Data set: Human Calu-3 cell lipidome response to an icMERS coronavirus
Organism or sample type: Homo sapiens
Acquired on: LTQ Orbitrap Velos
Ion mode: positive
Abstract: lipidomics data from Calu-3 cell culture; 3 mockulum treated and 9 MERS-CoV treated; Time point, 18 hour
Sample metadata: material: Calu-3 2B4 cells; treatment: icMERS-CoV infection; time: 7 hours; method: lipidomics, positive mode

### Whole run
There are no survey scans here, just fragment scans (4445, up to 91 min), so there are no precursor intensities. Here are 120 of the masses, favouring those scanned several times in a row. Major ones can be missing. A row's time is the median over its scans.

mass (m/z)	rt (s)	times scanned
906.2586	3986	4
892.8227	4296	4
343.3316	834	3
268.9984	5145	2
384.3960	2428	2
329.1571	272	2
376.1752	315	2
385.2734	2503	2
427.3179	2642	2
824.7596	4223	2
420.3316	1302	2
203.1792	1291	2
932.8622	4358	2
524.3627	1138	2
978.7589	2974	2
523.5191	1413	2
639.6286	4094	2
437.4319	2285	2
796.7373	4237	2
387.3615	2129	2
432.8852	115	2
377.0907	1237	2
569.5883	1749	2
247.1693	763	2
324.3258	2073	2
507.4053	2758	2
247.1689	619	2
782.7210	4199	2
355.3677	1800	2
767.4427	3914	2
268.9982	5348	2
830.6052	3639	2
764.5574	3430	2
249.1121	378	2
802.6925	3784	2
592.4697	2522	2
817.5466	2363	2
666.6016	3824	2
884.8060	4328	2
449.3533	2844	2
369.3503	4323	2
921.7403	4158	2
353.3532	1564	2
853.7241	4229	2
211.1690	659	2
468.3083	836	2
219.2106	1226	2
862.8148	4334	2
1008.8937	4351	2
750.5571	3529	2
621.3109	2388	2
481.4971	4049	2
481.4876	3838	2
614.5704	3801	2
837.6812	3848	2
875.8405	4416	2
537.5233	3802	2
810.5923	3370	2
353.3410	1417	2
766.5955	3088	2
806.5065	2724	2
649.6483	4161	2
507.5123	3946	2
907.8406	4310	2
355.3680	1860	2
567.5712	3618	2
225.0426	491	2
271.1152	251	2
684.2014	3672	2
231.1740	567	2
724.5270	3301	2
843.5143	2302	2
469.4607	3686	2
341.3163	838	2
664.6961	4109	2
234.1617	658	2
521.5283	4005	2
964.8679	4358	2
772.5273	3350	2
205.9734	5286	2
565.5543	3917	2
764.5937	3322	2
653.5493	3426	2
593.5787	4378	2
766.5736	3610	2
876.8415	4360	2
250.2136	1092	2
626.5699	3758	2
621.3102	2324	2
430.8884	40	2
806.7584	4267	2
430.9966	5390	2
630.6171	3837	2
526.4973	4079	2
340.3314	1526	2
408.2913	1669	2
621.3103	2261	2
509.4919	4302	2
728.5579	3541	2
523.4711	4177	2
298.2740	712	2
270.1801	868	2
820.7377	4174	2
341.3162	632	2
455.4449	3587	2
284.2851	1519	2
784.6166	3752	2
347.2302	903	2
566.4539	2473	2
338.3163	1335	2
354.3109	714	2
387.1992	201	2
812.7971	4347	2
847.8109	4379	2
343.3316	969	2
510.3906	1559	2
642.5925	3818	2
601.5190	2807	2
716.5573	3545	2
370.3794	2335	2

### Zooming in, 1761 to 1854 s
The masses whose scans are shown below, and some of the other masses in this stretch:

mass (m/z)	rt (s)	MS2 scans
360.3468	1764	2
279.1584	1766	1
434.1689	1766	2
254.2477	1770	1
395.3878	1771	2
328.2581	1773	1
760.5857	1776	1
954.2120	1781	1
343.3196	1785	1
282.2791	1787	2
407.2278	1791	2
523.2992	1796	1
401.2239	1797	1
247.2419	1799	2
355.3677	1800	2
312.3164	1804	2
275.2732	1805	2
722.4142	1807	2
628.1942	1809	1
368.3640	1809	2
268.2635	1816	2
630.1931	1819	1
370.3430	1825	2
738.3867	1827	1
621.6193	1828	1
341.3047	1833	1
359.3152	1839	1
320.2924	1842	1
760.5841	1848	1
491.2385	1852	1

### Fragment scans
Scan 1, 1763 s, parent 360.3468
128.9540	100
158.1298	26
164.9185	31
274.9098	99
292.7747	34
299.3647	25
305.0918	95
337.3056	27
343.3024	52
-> Tentative composition C21H46NO3+. This scan alone may not settle the call.

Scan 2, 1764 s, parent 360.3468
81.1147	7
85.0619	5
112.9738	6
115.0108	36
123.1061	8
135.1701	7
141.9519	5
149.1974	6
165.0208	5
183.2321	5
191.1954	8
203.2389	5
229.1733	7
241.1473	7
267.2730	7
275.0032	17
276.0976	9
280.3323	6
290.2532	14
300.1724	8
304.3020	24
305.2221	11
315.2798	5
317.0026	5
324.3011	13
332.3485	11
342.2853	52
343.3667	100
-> Tentative composition C21H46NO3+.

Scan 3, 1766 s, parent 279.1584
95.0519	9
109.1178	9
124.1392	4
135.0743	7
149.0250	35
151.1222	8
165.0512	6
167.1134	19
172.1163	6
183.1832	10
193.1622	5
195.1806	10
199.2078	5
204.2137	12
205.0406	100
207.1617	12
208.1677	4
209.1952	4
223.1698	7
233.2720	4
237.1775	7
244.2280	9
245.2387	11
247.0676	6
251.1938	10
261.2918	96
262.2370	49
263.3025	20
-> Composition C16H23O4+; not identified further. This scan alone may not settle the call. Much of the strong signal is not assigned to this ion.

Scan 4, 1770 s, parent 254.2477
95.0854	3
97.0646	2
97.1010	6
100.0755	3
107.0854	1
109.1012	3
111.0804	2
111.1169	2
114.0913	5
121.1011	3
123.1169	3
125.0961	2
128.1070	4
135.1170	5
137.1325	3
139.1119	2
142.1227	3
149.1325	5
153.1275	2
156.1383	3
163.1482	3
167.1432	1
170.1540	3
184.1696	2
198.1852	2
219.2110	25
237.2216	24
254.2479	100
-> Peaks explained: 237.2216 C16H29O+, 219.2110 C16H27+. Tentatively the lipid FA 16:1 amide (C16H31NO, [M+H]+).

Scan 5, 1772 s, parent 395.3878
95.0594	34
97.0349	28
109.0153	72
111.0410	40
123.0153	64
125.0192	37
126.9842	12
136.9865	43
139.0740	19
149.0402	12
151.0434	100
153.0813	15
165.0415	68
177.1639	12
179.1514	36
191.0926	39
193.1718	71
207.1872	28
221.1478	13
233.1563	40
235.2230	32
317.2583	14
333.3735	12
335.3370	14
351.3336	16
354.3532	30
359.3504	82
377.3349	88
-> Composition C26H51O2+; not identified further. This scan alone may not settle the call. Much of the strong signal is not assigned to this ion.

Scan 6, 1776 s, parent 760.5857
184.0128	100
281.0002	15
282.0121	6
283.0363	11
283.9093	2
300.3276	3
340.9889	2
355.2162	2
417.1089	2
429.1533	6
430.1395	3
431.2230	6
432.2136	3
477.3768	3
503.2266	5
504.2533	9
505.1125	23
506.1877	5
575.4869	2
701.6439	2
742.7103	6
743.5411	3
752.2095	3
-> Tentative composition C42H83NO8P+. Likely class: Glycerophospholipids.

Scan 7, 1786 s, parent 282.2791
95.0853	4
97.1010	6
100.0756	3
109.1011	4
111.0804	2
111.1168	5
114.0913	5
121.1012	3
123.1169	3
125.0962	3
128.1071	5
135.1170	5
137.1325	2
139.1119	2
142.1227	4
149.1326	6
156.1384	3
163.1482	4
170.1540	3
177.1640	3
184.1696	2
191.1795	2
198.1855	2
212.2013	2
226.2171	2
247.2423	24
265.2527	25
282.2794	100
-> Peaks explained: 265.2527 C18H33O+, 247.2423 C18H31+, 97.1010 C7H13+. Tentatively the lipid FA 18:1 amide (C18H35NO, [M+H]+).

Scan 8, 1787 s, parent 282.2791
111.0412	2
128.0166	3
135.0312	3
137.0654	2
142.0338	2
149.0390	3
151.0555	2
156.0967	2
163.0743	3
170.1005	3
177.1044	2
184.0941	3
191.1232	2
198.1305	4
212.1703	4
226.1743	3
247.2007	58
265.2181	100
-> Composition C18H36NO+; not identified further. This scan alone may not settle the call. Much of the strong signal is not assigned to this ion.

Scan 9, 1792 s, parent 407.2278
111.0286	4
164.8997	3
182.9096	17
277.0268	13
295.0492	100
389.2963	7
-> Composition C20H39O4S2+; not identified further. This scan alone may not settle the call. Much of the strong signal is not assigned to this ion.

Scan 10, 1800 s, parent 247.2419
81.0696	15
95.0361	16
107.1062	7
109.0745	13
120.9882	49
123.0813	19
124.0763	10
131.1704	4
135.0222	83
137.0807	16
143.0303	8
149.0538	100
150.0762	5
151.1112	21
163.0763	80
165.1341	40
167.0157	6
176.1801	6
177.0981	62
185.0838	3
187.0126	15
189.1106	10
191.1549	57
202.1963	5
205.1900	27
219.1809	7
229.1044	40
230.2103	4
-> Composition C18H31+; not identified further. This scan alone may not settle the call. Much of the strong signal is not assigned to this ion.

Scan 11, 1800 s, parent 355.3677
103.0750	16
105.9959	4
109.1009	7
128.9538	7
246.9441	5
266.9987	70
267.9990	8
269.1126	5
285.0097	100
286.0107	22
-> Reads as siloxane background ion.

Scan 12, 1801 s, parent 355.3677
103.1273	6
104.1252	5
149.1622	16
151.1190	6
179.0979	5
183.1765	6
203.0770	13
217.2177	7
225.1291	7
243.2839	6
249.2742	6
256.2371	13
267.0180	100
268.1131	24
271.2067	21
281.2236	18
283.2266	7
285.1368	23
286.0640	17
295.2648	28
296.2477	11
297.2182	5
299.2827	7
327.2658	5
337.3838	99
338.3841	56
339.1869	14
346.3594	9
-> Reads as siloxane background ion. This scan alone may not settle the call.

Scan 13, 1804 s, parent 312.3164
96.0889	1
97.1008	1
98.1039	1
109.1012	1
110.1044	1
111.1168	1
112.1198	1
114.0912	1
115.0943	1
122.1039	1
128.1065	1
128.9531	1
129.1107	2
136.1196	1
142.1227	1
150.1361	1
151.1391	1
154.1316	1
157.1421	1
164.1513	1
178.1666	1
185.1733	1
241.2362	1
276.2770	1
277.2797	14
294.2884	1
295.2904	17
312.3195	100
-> Precursor loses NH3 to 295.2904, H2O + NH3 to 277.2797. By mass alone: 111.1168 C8H15+, 109.1012 C8H13+, 97.1008 C7H13+.

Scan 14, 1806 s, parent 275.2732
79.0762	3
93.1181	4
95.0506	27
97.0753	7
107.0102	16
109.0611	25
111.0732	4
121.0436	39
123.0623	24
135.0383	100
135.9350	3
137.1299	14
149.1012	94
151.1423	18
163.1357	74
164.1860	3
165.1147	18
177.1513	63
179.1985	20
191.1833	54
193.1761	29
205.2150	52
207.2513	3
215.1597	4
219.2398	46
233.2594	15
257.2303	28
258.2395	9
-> Composition C20H35+; not identified further. This scan alone may not settle the call. Much of the strong signal is not assigned to this ion.

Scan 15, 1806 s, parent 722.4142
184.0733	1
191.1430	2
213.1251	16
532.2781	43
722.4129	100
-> [M+Na]+ of C42H57N3O6; best candidate, uncertain: Antioxidant TH-1790, Cc1cc(C(C)(C)C)c(O)c(C)c1Cn1c(=O)n(Cc2c(C)cc(C(C)(C)C)c(O)c2C)c(=O)n(Cc2c(C)cc(C(C)(C)C)c(O)c2C)c1=O. Likely class: Benzene and substituted derivatives.
Chance of each structure for C42H57N3O6 [M+Na]+: Antioxidant TH-1790, Cc1cc(C(C)(C)C)c(O)c(C)c1Cn1c(=O)n(Cc2c(C)cc(C(C)(C)C)c(O)c2C)c(=O)n(Cc2c(C)cc(C(C)(C)C)c(O)c2C)c1=O, p=0.57; CCc1cc(Cn2c(=O)n(Cc3cc(CC)c(O)c(C(C)(C)C)c3)c(=O)n(Cc3cc(CC)c(O)c(C(C)(C)C)c3)c2=O)cc(C(C)(C)C)c1O, p=0.04; CC(C)c1cc(Cn2c(=O)n(Cc3cc(C(C)C)c(O)c(C(C)C)c3)c(=O)n(Cc3cc(C(C)C)c(O)c(C(C)C)c3)c2=O)cc(C(C)C)c1O, p=0.04; something else, p=0.35

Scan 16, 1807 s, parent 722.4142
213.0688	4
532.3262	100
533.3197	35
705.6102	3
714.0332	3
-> [M+Na]+ of C42H57N3O6; best candidate, uncertain: Antioxidant TH-1790, Cc1cc(C(C)(C)C)c(O)c(C)c1Cn1c(=O)n(Cc2c(C)cc(C(C)(C)C)c(O)c2C)c(=O)n(Cc2c(C)cc(C(C)(C)C)c(O)c2C)c1=O. Likely class: Benzene and substituted derivatives. This scan alone may not settle the call.
Chance of each structure for C42H57N3O6 [M+Na]+: Antioxidant TH-1790, Cc1cc(C(C)(C)C)c(O)c(C)c1Cn1c(=O)n(Cc2c(C)cc(C(C)(C)C)c(O)c2C)c(=O)n(Cc2c(C)cc(C(C)(C)C)c(O)c2C)c1=O, p=0.53; CCc1cc(Cn2c(=O)n(Cc3cc(CC)c(O)c(C(C)(C)C)c3)c(=O)n(Cc3cc(CC)c(O)c(C(C)(C)C)c3)c2=O)cc(C(C)(C)C)c1O, p=0.03; CC(C)c1cc(Cn2c(=O)n(Cc3cc(C(C)C)c(O)c(C(C)C)c3)c(=O)n(Cc3cc(C(C)C)c(O)c(C(C)C)c3)c2=O)cc(C(C)C)c1O, p=0.03; something else, p=0.41

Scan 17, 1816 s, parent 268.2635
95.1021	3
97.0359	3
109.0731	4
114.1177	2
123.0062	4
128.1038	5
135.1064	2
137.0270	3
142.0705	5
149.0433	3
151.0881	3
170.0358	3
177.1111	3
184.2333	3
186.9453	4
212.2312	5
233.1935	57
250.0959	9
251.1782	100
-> Composition C17H34NO+; not identified further. This scan alone may not settle the call. Much of the strong signal is not assigned to this ion.

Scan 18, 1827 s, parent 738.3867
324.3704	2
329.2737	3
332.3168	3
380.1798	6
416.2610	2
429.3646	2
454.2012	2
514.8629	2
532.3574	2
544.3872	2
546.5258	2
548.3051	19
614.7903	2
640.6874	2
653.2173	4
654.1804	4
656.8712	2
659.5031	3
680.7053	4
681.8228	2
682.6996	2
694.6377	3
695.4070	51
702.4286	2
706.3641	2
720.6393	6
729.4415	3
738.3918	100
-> Tentative composition C42H57KN3O6+. Another ion of the same compound would help confirm this.

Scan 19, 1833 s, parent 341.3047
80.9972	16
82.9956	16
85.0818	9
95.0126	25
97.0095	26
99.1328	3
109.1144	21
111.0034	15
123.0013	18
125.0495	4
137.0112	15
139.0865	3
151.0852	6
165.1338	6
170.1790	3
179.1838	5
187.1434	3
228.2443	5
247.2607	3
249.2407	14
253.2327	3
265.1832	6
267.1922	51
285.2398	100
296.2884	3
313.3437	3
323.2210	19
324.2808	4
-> Tentative composition C21H41O3+. This scan alone may not settle the call.

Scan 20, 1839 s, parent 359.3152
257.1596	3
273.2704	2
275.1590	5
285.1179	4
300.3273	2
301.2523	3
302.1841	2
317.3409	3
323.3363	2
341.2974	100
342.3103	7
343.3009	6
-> Tentative composition C21H43O4+. This scan alone may not settle the call. Much of the strong signal is not assigned to this ion.

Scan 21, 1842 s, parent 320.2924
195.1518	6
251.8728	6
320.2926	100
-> Tentative composition C19H39NNaO+. Another ion of the same compound would help confirm this.

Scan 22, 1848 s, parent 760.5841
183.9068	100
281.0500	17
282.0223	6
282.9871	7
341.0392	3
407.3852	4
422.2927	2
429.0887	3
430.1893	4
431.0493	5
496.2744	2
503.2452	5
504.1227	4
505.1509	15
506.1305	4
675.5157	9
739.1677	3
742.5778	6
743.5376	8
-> Composition C42H83NO8P+; not identified further. Much of the strong signal is not assigned to this ion.

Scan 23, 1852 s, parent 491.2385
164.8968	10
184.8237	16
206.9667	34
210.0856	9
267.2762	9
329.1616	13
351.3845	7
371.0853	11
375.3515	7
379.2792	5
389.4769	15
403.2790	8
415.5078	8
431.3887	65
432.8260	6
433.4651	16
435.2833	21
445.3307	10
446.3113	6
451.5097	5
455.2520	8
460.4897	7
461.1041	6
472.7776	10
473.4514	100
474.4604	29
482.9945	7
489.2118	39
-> Likely formula C25H34N2O8 ([M+H]+, ion C25H35N2O8+).

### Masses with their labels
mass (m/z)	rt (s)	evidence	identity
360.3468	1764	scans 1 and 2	tentatively C21H46NO3+
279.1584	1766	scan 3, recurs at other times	probably C16H23O4+ (the spectrum may be mixed) (perhaps background, or a peak's tail)
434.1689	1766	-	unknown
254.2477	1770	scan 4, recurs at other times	tentatively FA 16:1 amide, C16H31NO [M+H]+ (perhaps background, or a peak's tail)
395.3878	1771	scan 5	probably C26H51O2+ (the spectrum may be mixed)
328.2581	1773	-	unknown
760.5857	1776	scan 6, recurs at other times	tentatively C42H83NO8P+ (perhaps background, or a peak's tail)
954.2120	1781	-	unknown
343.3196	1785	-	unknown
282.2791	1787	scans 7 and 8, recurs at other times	tentatively FA 18:1 amide, C18H35NO [M+H]+, usually a lab contaminant (perhaps background, or a peak's tail)
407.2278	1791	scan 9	probably C20H39O4S2+ (the spectrum may be mixed)
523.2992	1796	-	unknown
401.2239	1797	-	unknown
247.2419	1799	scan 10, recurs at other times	probably C18H31+ (the spectrum may be mixed) (perhaps background, or a peak's tail)
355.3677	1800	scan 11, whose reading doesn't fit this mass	unknown
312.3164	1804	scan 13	unknown
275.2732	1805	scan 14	probably C20H35+ (the spectrum may be mixed)
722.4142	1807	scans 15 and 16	tentatively Antioxidant TH-1790, C42H57N3O6 [M+Na]+, usually a lab contaminant
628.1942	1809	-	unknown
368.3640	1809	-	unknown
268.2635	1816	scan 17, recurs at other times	probably C17H34NO+ (the spectrum may be mixed) (perhaps background, or a peak's tail)
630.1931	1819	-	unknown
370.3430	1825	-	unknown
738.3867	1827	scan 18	tentatively C42H57KN3O6+
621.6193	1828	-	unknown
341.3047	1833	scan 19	tentatively C21H41O3+
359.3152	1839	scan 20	tentatively C21H43O4+ (the spectrum may be mixed)
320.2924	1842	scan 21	tentatively C19H39NNaO+
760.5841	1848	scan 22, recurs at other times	probably C42H83NO8P+ (the spectrum may be mixed) (perhaps background, or a peak's tail)
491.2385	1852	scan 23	probably C25H34N2O8 [M+H]+